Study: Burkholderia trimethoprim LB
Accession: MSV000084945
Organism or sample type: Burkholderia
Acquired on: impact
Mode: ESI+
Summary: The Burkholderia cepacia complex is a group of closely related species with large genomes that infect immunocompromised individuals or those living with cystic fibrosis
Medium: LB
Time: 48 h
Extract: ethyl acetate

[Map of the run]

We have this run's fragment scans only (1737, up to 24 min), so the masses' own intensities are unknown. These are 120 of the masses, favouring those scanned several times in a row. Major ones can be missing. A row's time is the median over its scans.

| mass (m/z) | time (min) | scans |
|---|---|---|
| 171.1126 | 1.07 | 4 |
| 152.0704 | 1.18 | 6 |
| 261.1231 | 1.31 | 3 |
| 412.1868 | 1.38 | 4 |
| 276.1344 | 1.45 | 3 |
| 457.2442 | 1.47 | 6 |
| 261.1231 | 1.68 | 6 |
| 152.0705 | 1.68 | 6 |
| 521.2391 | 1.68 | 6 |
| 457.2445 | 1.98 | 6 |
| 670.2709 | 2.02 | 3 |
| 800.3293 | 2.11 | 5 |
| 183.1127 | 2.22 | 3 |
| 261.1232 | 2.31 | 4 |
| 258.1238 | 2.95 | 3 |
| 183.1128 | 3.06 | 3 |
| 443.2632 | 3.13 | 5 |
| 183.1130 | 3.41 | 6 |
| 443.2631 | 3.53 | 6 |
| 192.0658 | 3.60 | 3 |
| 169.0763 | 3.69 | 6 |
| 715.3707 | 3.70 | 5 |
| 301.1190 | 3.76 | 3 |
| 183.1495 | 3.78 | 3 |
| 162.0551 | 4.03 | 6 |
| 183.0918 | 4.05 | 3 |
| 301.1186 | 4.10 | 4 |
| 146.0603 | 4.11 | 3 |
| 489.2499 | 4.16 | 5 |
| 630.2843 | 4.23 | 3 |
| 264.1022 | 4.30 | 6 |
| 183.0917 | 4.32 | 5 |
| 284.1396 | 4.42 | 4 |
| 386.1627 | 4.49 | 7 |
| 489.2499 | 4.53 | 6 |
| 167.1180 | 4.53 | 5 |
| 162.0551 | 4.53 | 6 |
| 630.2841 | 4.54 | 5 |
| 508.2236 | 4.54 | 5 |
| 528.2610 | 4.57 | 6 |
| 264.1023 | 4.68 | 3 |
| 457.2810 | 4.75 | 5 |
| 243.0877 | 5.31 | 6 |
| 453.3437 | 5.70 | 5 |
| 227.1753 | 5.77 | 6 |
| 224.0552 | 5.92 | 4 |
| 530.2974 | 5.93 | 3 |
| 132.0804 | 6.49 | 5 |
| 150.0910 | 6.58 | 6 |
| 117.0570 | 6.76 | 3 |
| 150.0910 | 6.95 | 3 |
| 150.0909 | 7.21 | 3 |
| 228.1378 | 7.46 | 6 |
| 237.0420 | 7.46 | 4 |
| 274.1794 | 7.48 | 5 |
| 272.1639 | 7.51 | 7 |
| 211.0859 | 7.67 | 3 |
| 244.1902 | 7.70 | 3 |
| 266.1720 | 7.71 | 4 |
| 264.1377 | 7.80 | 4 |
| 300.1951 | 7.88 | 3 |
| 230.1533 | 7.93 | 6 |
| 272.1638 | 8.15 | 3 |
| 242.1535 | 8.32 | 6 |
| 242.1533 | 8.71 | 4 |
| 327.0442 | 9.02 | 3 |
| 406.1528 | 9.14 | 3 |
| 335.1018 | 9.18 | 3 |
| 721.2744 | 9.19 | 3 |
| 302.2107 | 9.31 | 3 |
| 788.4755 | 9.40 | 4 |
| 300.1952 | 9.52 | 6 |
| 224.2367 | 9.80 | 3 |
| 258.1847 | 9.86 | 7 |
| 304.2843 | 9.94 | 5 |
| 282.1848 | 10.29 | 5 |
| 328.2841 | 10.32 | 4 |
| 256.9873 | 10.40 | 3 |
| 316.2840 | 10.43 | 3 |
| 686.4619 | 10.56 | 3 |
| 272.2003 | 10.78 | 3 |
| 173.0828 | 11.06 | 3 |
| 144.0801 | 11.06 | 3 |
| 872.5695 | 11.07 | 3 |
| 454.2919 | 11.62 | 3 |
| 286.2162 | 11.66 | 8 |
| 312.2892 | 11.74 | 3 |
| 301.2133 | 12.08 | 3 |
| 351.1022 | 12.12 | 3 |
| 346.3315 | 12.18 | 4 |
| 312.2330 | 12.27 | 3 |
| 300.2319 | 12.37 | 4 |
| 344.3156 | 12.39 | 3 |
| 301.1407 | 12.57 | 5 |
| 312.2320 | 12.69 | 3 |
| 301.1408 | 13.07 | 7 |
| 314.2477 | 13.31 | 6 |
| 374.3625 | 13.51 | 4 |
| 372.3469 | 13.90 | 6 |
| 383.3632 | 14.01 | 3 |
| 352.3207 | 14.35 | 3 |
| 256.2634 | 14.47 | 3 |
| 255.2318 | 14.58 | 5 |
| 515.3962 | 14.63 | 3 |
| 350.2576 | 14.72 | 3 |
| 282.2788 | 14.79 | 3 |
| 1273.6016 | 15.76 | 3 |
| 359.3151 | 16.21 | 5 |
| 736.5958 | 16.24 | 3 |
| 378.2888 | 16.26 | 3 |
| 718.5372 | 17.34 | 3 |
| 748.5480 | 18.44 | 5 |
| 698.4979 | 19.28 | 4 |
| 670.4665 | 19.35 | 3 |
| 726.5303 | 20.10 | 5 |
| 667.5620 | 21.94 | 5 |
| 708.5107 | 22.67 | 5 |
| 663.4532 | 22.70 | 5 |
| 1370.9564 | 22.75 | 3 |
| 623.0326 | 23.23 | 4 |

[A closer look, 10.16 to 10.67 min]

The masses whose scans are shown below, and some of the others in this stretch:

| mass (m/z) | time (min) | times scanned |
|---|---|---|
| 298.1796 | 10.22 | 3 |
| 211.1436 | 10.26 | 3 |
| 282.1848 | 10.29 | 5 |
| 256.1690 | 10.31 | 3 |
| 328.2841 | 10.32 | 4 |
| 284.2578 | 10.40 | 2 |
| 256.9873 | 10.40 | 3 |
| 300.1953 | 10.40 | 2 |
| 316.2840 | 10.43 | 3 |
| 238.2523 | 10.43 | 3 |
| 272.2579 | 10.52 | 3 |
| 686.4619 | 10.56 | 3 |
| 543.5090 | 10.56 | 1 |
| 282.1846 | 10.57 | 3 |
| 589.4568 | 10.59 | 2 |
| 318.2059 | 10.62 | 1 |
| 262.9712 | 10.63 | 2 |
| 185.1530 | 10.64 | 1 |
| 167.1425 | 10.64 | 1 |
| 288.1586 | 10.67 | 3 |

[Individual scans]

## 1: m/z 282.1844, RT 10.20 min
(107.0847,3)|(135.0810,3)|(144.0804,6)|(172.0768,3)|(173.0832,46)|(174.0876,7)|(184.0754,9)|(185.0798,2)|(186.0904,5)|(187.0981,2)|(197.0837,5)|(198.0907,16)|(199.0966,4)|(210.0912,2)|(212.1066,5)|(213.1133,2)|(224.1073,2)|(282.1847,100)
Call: Likely formula C19H23NO ([M+H]+, ion C19H24NO+). Confidence 0.83.
Structure candidates for C19H23NO [M+H]+, most likely first:
- 13% 3-methyl-2-[(1E,3E)-nona-1,3-dienyl]-1H-quinolin-4-one, CCCCCC=CC=Cc1[nH]c2ccccc2c(=O)c1C
- 6% 2-[(2E)-3,7-dimethylocta-2,6-dienyl]-1H-quinolin-4-one, CC(C)=CCCC(C)=CCc1cc(=O)c2ccccc2[nH]1
- 5% CCC=CCCC1CCc2cc(=O)c3ccccc3n2C1
- 3% CCC=CCC=CCCc1cc(=O)c2ccccc2n1C (in silico)
- 73% something else
Fragment ions:
- 282.1847 precursor
- 224.1073 C15H14NO+ (loss of C4H10)
- 212.1066 C14H14NO+ (loss of C5H10)
- 210.0912 C14H12NO+ (loss of C5H12)
- 198.0907 C13H12NO+ (loss of C6H12)
- 197.0837 C13H11NO+•
- 186.0904 C12H12NO+ (loss of C7H12)
- 184.0754 C12H10NO+ (loss of C7H14)
- 173.0832 C11H11NO+•
- 144.0804 C10H10N+ (loss of C9H14O)
- 135.0810 C9H11O+ (loss of C10H13N)
- 107.0847 C8H11+ (loss of C11H13NO)

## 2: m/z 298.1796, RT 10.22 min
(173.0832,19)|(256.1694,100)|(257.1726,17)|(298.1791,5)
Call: Likely formula C19H23NO2 ([M+H]+, ion C19H24NO2+). Confidence 0.87.
Structure candidates for C19H23NO2 [M+H]+, most likely first:
- 13% CCCCCC=Cc1nc2ccccc2c(OC(C)=O)c1C (in silico)
- 87% something else
Fragment ions:
- 298.1791 precursor
- 256.1694 C17H22NO+ (loss of C2H2O)
- 173.0832 C11H11NO+•

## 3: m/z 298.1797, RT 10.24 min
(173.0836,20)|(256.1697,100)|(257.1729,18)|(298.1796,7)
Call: Likely formula C19H23NO2 ([M+H]+, ion C19H24NO2+). Confidence 0.87. Likely class: Quinolines and derivatives.
Structure candidates for C19H23NO2 [M+H]+, most likely first:
- 13% CCCCCC=Cc1nc2ccccc2c(OC(C)=O)c1C (in silico)
- 87% something else
Fragment ions:
- 298.1796 precursor
- 256.1697 C17H22NO+ (loss of C2H2O)
- 173.0836 C11H11NO+•

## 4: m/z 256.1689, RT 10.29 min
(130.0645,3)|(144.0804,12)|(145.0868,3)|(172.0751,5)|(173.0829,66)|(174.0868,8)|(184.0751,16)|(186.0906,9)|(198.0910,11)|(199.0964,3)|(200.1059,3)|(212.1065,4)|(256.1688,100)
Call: The ion is C17H22NO+. Confidence 1.00.
Fragment ions:
- 256.1688 precursor
- 212.1065 C14H14NO+ (loss of C3H8)
- 200.1059 C13H14NO+ (loss of C4H8)
- 198.0910 C13H12NO+ (loss of C4H10)
- 186.0906 C12H12NO+ (loss of C5H10)
- 184.0751 C12H10NO+ (loss of C5H12)
- 173.0829 C11H11NO+•
- 172.0751 C11H10NO+ (loss of C6H12)
- 144.0804 C10H10N+ (loss of C7H12O)
- 130.0645 C9H8N+ (loss of C8H14O)

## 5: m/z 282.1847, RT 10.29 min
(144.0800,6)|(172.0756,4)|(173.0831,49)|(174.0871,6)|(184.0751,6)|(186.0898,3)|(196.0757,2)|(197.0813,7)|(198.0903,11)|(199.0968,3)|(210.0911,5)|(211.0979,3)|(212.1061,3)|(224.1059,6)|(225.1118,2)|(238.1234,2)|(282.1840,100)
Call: Likely formula C19H23NO ([M+H]+, ion C19H24NO+). Confidence 0.94.
Structure candidates, most likely first:
- 16% CCCCC=CC=CCc1[nH]c2ccccc2c(=O)c1C as [M+H]+ (in silico)
- 4% 1-hydroxy-3-methyl-2-[(E)-non-2-enyl]quinolin-4-one, CCCCCCC=CCc1c(C)c(=O)c2ccccc2n1O as [M+H-H2O]+
- 80% something else
Fragment ions:
- 282.1840 precursor
- 238.1234 C16H16NO+ (loss of C3H8)
- 224.1059 C15H14NO+ (loss of C4H10)
- 212.1061 C14H14NO+ (loss of C5H10)
- 210.0911 C14H12NO+ (loss of C5H12)
- 198.0903 C13H12NO+ (loss of C6H12)
- 196.0757 C13H10NO+ (loss of C6H14)
- 184.0751 C12H10NO+ (loss of C7H14)
- 173.0831 C11H11NO+•
- 172.0756 C11H10NO+ (loss of C8H14)
- 144.0800 C10H10N+ (loss of C9H14O)

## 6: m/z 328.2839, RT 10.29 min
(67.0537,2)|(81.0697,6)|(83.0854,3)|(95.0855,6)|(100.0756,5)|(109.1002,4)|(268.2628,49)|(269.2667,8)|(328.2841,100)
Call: The ion is C19H38NO3+. Confidence 1.00.
Fragment ions:
- 328.2841 precursor
- 268.2628 C17H34NO+ (loss of C2H4O2)
- 109.1002 C8H13+
- 100.0756 C5H10NO+
- 95.0855 C7H11+
- 83.0854 C6H11+
- 81.0697 C6H9+
- 67.0537 C5H7+

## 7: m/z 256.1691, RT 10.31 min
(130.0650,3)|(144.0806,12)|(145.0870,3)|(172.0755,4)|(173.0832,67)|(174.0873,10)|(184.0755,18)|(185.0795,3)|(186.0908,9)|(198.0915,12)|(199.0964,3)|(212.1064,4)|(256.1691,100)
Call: The ion is C17H22NO+. Confidence 1.00. Likely class: Quinolines and derivatives.
Fragment ions:
- 256.1691 precursor
- 212.1064 C14H14NO+ (loss of C3H8)
- 198.0915 C13H12NO+ (loss of C4H10)
- 186.0908 C12H12NO+ (loss of C5H10)
- 184.0755 C12H10NO+ (loss of C5H12)
- 173.0832 C11H11NO+•
- 172.0755 C11H10NO+ (loss of C6H12)
- 144.0806 C10H10N+ (loss of C7H12O)
- 130.0650 C9H8N+ (loss of C8H14O)

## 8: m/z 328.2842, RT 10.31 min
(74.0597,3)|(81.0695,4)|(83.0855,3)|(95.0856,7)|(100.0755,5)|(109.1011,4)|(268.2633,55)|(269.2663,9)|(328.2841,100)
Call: The ion is C19H38NO3+. Confidence 1.00.
Fragment ions:
- 328.2841 precursor
- 268.2633 C17H34NO+ (loss of C2H4O2)
- 109.1011 C8H13+
- 100.0755 C5H10NO+
- 95.0856 C7H11+
- 83.0855 C6H11+
- 81.0695 C6H9+
- 74.0597 C3H8NO+

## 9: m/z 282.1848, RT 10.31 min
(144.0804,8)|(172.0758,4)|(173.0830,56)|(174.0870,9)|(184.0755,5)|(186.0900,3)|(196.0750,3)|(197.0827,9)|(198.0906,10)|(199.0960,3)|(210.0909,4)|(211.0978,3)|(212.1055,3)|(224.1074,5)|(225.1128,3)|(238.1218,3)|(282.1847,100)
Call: Likely formula C19H23NO ([M+H]+, ion C19H24NO+). Confidence 0.94.
Structure candidates, most likely first:
- 16% CCCCC=CC=CCc1[nH]c2ccccc2c(=O)c1C as [M+H]+ (in silico)
- 4% 1-hydroxy-3-methyl-2-[(E)-non-2-enyl]quinolin-4-one, CCCCCCC=CCc1c(C)c(=O)c2ccccc2n1O as [M+H-H2O]+
- 80% something else
Fragment ions:
- 282.1847 precursor
- 238.1218 C16H16NO+ (loss of C3H8)
- 224.1074 C15H14NO+ (loss of C4H10)
- 210.0909 C14H12NO+ (loss of C5H12)
- 198.0906 C13H12NO+ (loss of C6H12)
- 197.0827 C13H11NO+•
- 196.0750 C13H10NO+ (loss of C6H14)
- 184.0755 C12H10NO+ (loss of C7H14)
- 173.0830 C11H11NO+•
- 172.0758 C11H10NO+ (loss of C8H14)
- 144.0804 C10H10N+ (loss of C9H14O)

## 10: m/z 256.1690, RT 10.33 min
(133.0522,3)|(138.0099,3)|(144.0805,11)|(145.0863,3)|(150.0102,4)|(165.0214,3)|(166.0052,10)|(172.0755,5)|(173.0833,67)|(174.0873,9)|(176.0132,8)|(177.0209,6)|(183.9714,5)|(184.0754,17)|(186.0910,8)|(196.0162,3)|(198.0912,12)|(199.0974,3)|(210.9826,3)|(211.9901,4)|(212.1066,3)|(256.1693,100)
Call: The ion is C17H22NO+. Confidence 1.00.
Fragment ions:
- 256.1693 precursor
- 212.1066 C14H14NO+ (loss of C3H8)
- 198.0912 C13H12NO+ (loss of C4H10)
- 186.0910 C12H12NO+ (loss of C5H10)
- 184.0754 C12H10NO+ (loss of C5H12)
- 173.0833 C11H11NO+•
- 172.0755 C11H10NO+ (loss of C6H12)
- 144.0805 C10H10N+ (loss of C7H12O)

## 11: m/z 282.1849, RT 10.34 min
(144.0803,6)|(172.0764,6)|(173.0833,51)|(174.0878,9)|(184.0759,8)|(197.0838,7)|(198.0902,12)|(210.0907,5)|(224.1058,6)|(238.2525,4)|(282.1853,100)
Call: Likely formula C19H23NO ([M+H]+, ion C19H24NO+). Confidence 0.91.
Structure candidates, most likely first:
- 16% CCCCC=CC=CCc1[nH]c2ccccc2c(=O)c1C as [M+H]+ (in silico)
- 4% 1-hydroxy-3-methyl-2-[(E)-non-2-enyl]quinolin-4-one, CCCCCCC=CCc1c(C)c(=O)c2ccccc2n1O as [M+H-H2O]+
- 80% something else
Fragment ions:
- 282.1853 precursor
- 224.1058 C15H14NO+ (loss of C4H10)
- 210.0907 C14H12NO+ (loss of C5H12)
- 197.0838 C13H11NO+•
- 184.0759 C12H10NO+ (loss of C7H14)
- 173.0833 C11H11NO+•
- 172.0764 C11H10NO+ (loss of C8H14)
- 144.0803 C10H10N+ (loss of C9H14O)

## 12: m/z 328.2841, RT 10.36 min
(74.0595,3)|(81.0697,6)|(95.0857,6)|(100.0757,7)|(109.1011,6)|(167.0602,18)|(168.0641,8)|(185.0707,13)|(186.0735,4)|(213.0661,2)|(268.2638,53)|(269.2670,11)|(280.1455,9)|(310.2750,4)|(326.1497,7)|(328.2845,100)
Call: The ion is C19H38NO3+. Confidence 0.95.
Fragment ions:
- 328.2845 precursor
- 310.2750 C19H36NO2+ (loss of H2O)
- 268.2638 C17H34NO+ (loss of C2H4O2)
- 109.1011 C8H13+
- 100.0757 C5H10NO+
- 95.0857 C7H11+
- 81.0697 C6H9+
- 74.0595 C3H8NO+

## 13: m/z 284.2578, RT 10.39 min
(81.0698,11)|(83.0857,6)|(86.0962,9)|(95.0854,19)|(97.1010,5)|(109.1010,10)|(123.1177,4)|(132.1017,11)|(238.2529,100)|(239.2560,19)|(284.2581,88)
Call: Likely formula C17H33NO2 ([M+H]+, ion C17H34NO2+). Confidence 0.94.
Structure candidates for C17H33NO2 [M+H]+, most likely first:
- 9% CCCCCCCCCCCC1CCCC(C(=O)O)N1 (in silico)
- 8% CCCCCCC=CCCCCCCCC(N)C(=O)O (in silico)
- 8% 5-dodecylpyrrolidine-2-carboxylic acid, CCCCCCCCCCCCC1CCC(C(=O)O)N1
- 75% something else
Fragment ions:
- 284.2581 precursor
- 238.2529 C16H32N+ (loss of CH2O2)
- 132.1017 C6H14NO2+ (loss of C11H20)
- 123.1177 C9H15+ (loss of C8H19NO2)
- 109.1010 C8H13+ (loss of C9H21NO2)
- 97.1010 C7H13+ (loss of C10H21NO2)
- 95.0854 C7H11+ (loss of C10H23NO2)
- 86.0962 C5H12N+ (loss of C12H22O2)
- 83.0857 C6H11+
- 81.0698 C6H9+

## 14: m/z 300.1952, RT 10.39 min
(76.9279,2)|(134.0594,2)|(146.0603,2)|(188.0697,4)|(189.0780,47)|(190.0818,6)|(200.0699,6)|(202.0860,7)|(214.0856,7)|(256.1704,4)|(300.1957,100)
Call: Likely formula C19H25NO2 ([M+H]+, ion C19H26NO2+). Confidence 0.98.
Fragment ions:
- 300.1957 precursor
- 256.1704 C17H22NO+ (loss of C2H4O)
- 214.0856 C13H12NO2+ (loss of C6H14)
- 202.0860 C12H12NO2+ (loss of C7H14)
- 200.0699 C12H10NO2+ (loss of C7H16)
- 189.0780 C11H11NO2+•
- 188.0697 C11H10NO2+ (loss of C8H16)
- 146.0603 C9H8NO+ (loss of C10H18O)
- 134.0594 C8H8NO+ (loss of C11H18O)

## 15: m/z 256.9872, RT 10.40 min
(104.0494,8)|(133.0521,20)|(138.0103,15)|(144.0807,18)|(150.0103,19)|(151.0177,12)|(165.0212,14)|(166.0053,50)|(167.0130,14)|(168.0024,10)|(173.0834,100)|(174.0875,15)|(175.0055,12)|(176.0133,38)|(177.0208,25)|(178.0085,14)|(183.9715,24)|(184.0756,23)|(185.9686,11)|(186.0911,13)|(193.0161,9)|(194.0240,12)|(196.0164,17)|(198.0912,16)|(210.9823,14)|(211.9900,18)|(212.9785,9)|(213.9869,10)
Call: Likely formula C10H6Cl2N2O2 ([M+H]+, ion C10H7Cl2N2O2+). Confidence 0.72.
Fragment ions:
- 211.9900 C9H6Cl2N2+•
- 210.9823 C9H5Cl2N2+ (loss of CH2O2)
- 196.0164 C9H7ClNO2+ (loss of CClN)
- 194.0240 C9H7ClN2O+•
- 193.0161 C9H6ClN2O+ (loss of CHClO)
- 183.9715 C8H4Cl2N+ (loss of C2H3NO2)
- 177.0208 C9H6ClN2+ (loss of CHClO2)
- 176.0133 C9H5ClN2+•
- 175.0055 C9H4ClN2+ (loss of CH3ClO2)
- 167.0130 C8H6ClNO+•
- 166.0053 C8H5ClNO+ (loss of C2H2ClNO)
- 165.0212 C8H6ClN2+ (loss of C2HClO2)
- 151.0177 C8H6ClN+•
- 150.0103 C8H5ClN+ (loss of C2H2ClNO2)
- 138.0103 C7H5ClN+ (loss of C3H2ClNO2)
- 133.0521 C8H7NO+•
- 104.0494 C7H6N+ (loss of C3HCl2NO2)

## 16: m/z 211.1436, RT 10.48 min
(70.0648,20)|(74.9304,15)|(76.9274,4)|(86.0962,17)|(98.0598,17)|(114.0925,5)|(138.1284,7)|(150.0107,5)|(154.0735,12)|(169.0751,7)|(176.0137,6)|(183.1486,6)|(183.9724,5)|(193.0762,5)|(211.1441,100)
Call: Likely Cyclo(proline-leucine), CC(C)CC1NC(=O)C2CCCN2C1=O or a close isomer (C11H18N2O2, [M+H]+). Confidence 0.71.
Structure candidates for C11H18N2O2 [M+H]+, most likely first:
- 33% Cyclo(proline-leucine), CC(C)CC1NC(=O)C2CCCN2C1=O
- 67% something else
Fragment ions:
- 211.1441 precursor
- 183.1486 C10H19N2O+ (loss of CO)
- 154.0735 C7H10N2O2+•
- 138.1284 C9H16N+ (loss of C2H3NO2)
- 98.0598 C5H8NO+ (loss of C6H11NO)
- 86.0962 C5H12N+ (loss of C6H7NO2)
- 70.0648 C4H8N+ (loss of C7H11NO2)

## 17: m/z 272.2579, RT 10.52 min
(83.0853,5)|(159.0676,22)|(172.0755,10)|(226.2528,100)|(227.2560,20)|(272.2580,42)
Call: Likely formula C16H33NO2 ([M+H]+, ion C16H34NO2+). A better scan would help confirm this. Confidence 0.89.
Structure candidates for C16H33NO2 [M+H]+, most likely first:
- 40% 2-aminohexadecanoic acid, CCCCCCCCCCCCCCC(N)C(=O)O
- 60% something else
Fragment ions:
- 272.2580 precursor
- 226.2528 C15H32N+ (loss of CH2O2)
- 83.0853 C6H11+ (loss of C10H23NO2)

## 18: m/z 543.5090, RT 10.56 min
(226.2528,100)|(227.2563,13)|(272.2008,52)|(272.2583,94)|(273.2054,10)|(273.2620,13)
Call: Comes out with scan 17, and the two masses fit one molecule, C16H33NO2, as [M+H]+ there and [2M+H]+ here. That would make the ion C32H67N2O4+.
Fragment ions:
- 272.2583 C16H34NO2+
- 226.2528 C15H32N+

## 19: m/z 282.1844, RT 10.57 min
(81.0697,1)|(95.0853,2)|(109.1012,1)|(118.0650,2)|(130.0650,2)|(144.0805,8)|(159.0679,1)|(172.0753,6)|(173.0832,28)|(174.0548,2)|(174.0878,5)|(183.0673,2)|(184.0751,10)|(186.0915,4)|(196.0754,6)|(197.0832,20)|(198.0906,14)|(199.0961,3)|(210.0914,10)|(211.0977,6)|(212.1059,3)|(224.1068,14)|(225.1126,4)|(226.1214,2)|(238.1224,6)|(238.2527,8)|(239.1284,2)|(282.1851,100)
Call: Tentative formulas, best first: C19H24NO+, score 0.76. If right, neutral C19H23NO, [M+H]+. If C19H24NO+: fragments: 238.1224 C16H16NO+, 224.1068 C15H14NO+, 210.0914 C14H12NO+, 198.0906 C13H12NO+, 196.0754 C13H10NO+, 186.0915 C12H12NO+, 184.0751 C12H10NO+, 172.0753 C11H10NO+, 144.0805 C10H10N+, 130.0650 C9H8N+, 118.0650 C8H8N+, 109.1012 C8H13+, 95.0853 C7H11+, 81.0697 C6H9+.

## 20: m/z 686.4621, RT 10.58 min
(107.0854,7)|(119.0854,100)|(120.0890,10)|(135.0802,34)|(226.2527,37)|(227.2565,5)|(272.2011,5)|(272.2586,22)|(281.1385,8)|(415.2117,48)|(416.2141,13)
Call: Small ions: 119.0854 C9H11+, 107.0854 C8H11+.

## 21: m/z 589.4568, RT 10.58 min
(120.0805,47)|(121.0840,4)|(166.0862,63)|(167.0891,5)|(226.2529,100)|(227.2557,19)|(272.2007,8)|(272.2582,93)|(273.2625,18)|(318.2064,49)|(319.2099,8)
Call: Likely formula C35H60N2O5 ([M+H]+, ion C35H61N2O5+). Confidence 0.75.
Fragment ions:
- 318.2064 C19H28NO3+
- 272.2582 C16H34NO2+
- 272.2007 C18H26NO+
- 226.2529 C15H32N+
- 166.0862 C9H12NO2+
- 120.0805 C8H10N+

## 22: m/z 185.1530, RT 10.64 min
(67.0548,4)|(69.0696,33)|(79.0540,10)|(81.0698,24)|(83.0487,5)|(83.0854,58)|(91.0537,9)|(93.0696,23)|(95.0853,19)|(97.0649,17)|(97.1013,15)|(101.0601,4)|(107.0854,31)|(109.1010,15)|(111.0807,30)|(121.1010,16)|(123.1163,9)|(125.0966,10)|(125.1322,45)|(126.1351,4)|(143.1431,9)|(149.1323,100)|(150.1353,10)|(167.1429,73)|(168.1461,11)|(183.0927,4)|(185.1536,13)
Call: Likely delta-Undecalactone, CCCCCCC1CCCC(=O)O1 or a close isomer (C11H20O2, [M+H]+). Confidence 0.73.
Structure candidates, most likely first:
- 24% delta-Undecalactone, CCCCCCC1CCCC(=O)O1 as [M+H]+
- 5% 3S-hydroxy-undecanoic acid, CCCCCCCCC(O)CC(=O)O as [M+H-H2O]+
- 5% gamma-Undecalactone, CCCCCCCC1CCC(=O)O1 as [M+H]+
- 4% CCCCCCC1(C)CCC(=O)O1 as [M+H]+
- 62% something else
Fragment ions:
- 185.1536 precursor
- 167.1429 C11H19O+ (loss of H2O)
- 149.1323 C11H17+ (loss of 2 H2O)
- 143.1431 C9H19O+ (loss of C2H2O)
- 125.1322 C9H17+ (loss of C2H4O2)
- 125.0966 C8H13O+ (loss of C3H8O)
- 123.1163 C9H15+ (loss of C2H6O2)
- 121.1010 C9H13+
- 111.0807 C7H11O+ (loss of C4H10O)
- 109.1010 C8H13+ (loss of C3H8O2)
- 107.0854 C8H11+
- 101.0601 C5H9O2+ (loss of C6H12)
- 97.1013 C7H13+ (loss of C4H8O2)
- 97.0649 C6H9O+ (loss of C5H12O)
- 95.0853 C7H11+ (loss of C4H10O2)
- 93.0696 C7H9+
- 91.0537 C7H7+
- 83.0854 C6H11+ (loss of C5H10O2)
- 83.0487 C5H7O+ (loss of C6H14O)
- 81.0698 C6H9+ (loss of C5H12O2)
- 79.0540 C6H7+
- 69.0696 C5H9+ (loss of C6H12O2)
- 67.0548 C5H7+ (loss of C6H14O2)

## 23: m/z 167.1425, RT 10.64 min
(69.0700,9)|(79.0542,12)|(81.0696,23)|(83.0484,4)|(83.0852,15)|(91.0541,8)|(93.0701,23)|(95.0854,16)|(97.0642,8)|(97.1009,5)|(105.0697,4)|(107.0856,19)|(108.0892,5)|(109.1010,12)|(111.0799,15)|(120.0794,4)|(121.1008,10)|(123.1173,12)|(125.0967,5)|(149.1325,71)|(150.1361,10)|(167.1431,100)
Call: Elutes with scan 22, and together they fit one molecule, C11H20O2, as [M+H]+ there and [M+H-H2O]+ here. That would make the ion C11H19O+.
Fragment ions:
- 167.1431 precursor
- 149.1325 C11H17+ (loss of H2O)
- 125.0967 C8H13O+ (loss of C3H6)
- 123.1173 C9H15+ (loss of C2H4O)
- 121.1008 C9H13+ (loss of C2H6O)
- 111.0799 C7H11O+ (loss of C4H8)
- 109.1010 C8H13+ (loss of C3H6O)
- 107.0856 C8H11+ (loss of C3H8O)
- 105.0697 C8H9+
- 97.1009 C7H13+ (loss of C4H6O)
- 97.0642 C6H9O+ (loss of C5H10)
- 95.0854 C7H11+ (loss of C4H8O)
- 93.0701 C7H9+ (loss of C4H10O)
- 91.0541 C7H7+
- 83.0852 C6H11+ (loss of C5H8O)
- 83.0484 C5H7O+ (loss of C6H12)
- 81.0696 C6H9+ (loss of C5H10O)
- 79.0542 C6H7+ (loss of C5H12O)
- 69.0700 C5H9+ (loss of C6H10O)

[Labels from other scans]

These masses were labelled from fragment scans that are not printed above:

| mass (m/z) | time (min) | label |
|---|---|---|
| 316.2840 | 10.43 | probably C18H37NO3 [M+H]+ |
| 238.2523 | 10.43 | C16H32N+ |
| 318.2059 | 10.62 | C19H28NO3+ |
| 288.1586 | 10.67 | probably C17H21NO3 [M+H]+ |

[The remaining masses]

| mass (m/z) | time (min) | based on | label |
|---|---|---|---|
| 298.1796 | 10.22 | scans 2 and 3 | probably C19H23NO2 [M+H]+ |
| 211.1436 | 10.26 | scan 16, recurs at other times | likely Cyclo(proline-leucine) or an isomer, C11H18N2O2 [M+H]+ (perhaps background, or a peak's tail) |
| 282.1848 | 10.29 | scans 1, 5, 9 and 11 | probably C19H23NO [M+H]+ |
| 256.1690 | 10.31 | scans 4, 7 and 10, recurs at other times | C17H22NO+ (perhaps background, or a peak's tail) |
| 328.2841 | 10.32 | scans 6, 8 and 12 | C19H38NO3+ |
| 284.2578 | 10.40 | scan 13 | probably C17H33NO2 [M+H]+ |
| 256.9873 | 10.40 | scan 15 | probably C10H6Cl2N2O2 [M+H]+ |
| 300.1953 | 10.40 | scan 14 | probably C19H25NO2 [M+H]+ |
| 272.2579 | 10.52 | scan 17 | probably C16H33NO2 [M+H]+ |
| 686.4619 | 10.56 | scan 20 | no label |
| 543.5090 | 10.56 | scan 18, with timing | probably [2M+H]+ of the molecule that gives 272.2579 (C16H33NO2) |
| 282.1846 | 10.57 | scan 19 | no label |
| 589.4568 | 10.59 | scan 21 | probably C35H60N2O5 [M+H]+ |
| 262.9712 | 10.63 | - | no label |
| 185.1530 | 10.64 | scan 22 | likely delta-Undecalactone or an isomer, C11H20O2 [M+H]+ |
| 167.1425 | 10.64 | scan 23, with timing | probably [M+H-H2O]+ of the molecule that gives 185.1530 (likely delta-Undecalactone or an isomer) |

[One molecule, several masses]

- At 10.52 min, 2 masses probably come from one molecule, C16H33NO2: 272.2579 [M+H]+ and 543.5090 [2M+H]+.
- At 10.64 min, 2 masses probably come from one molecule, likely delta-Undecalactone or an isomer (C11H20O2): 185.1530 [M+H]+ and 167.1425 [M+H-H2O]+.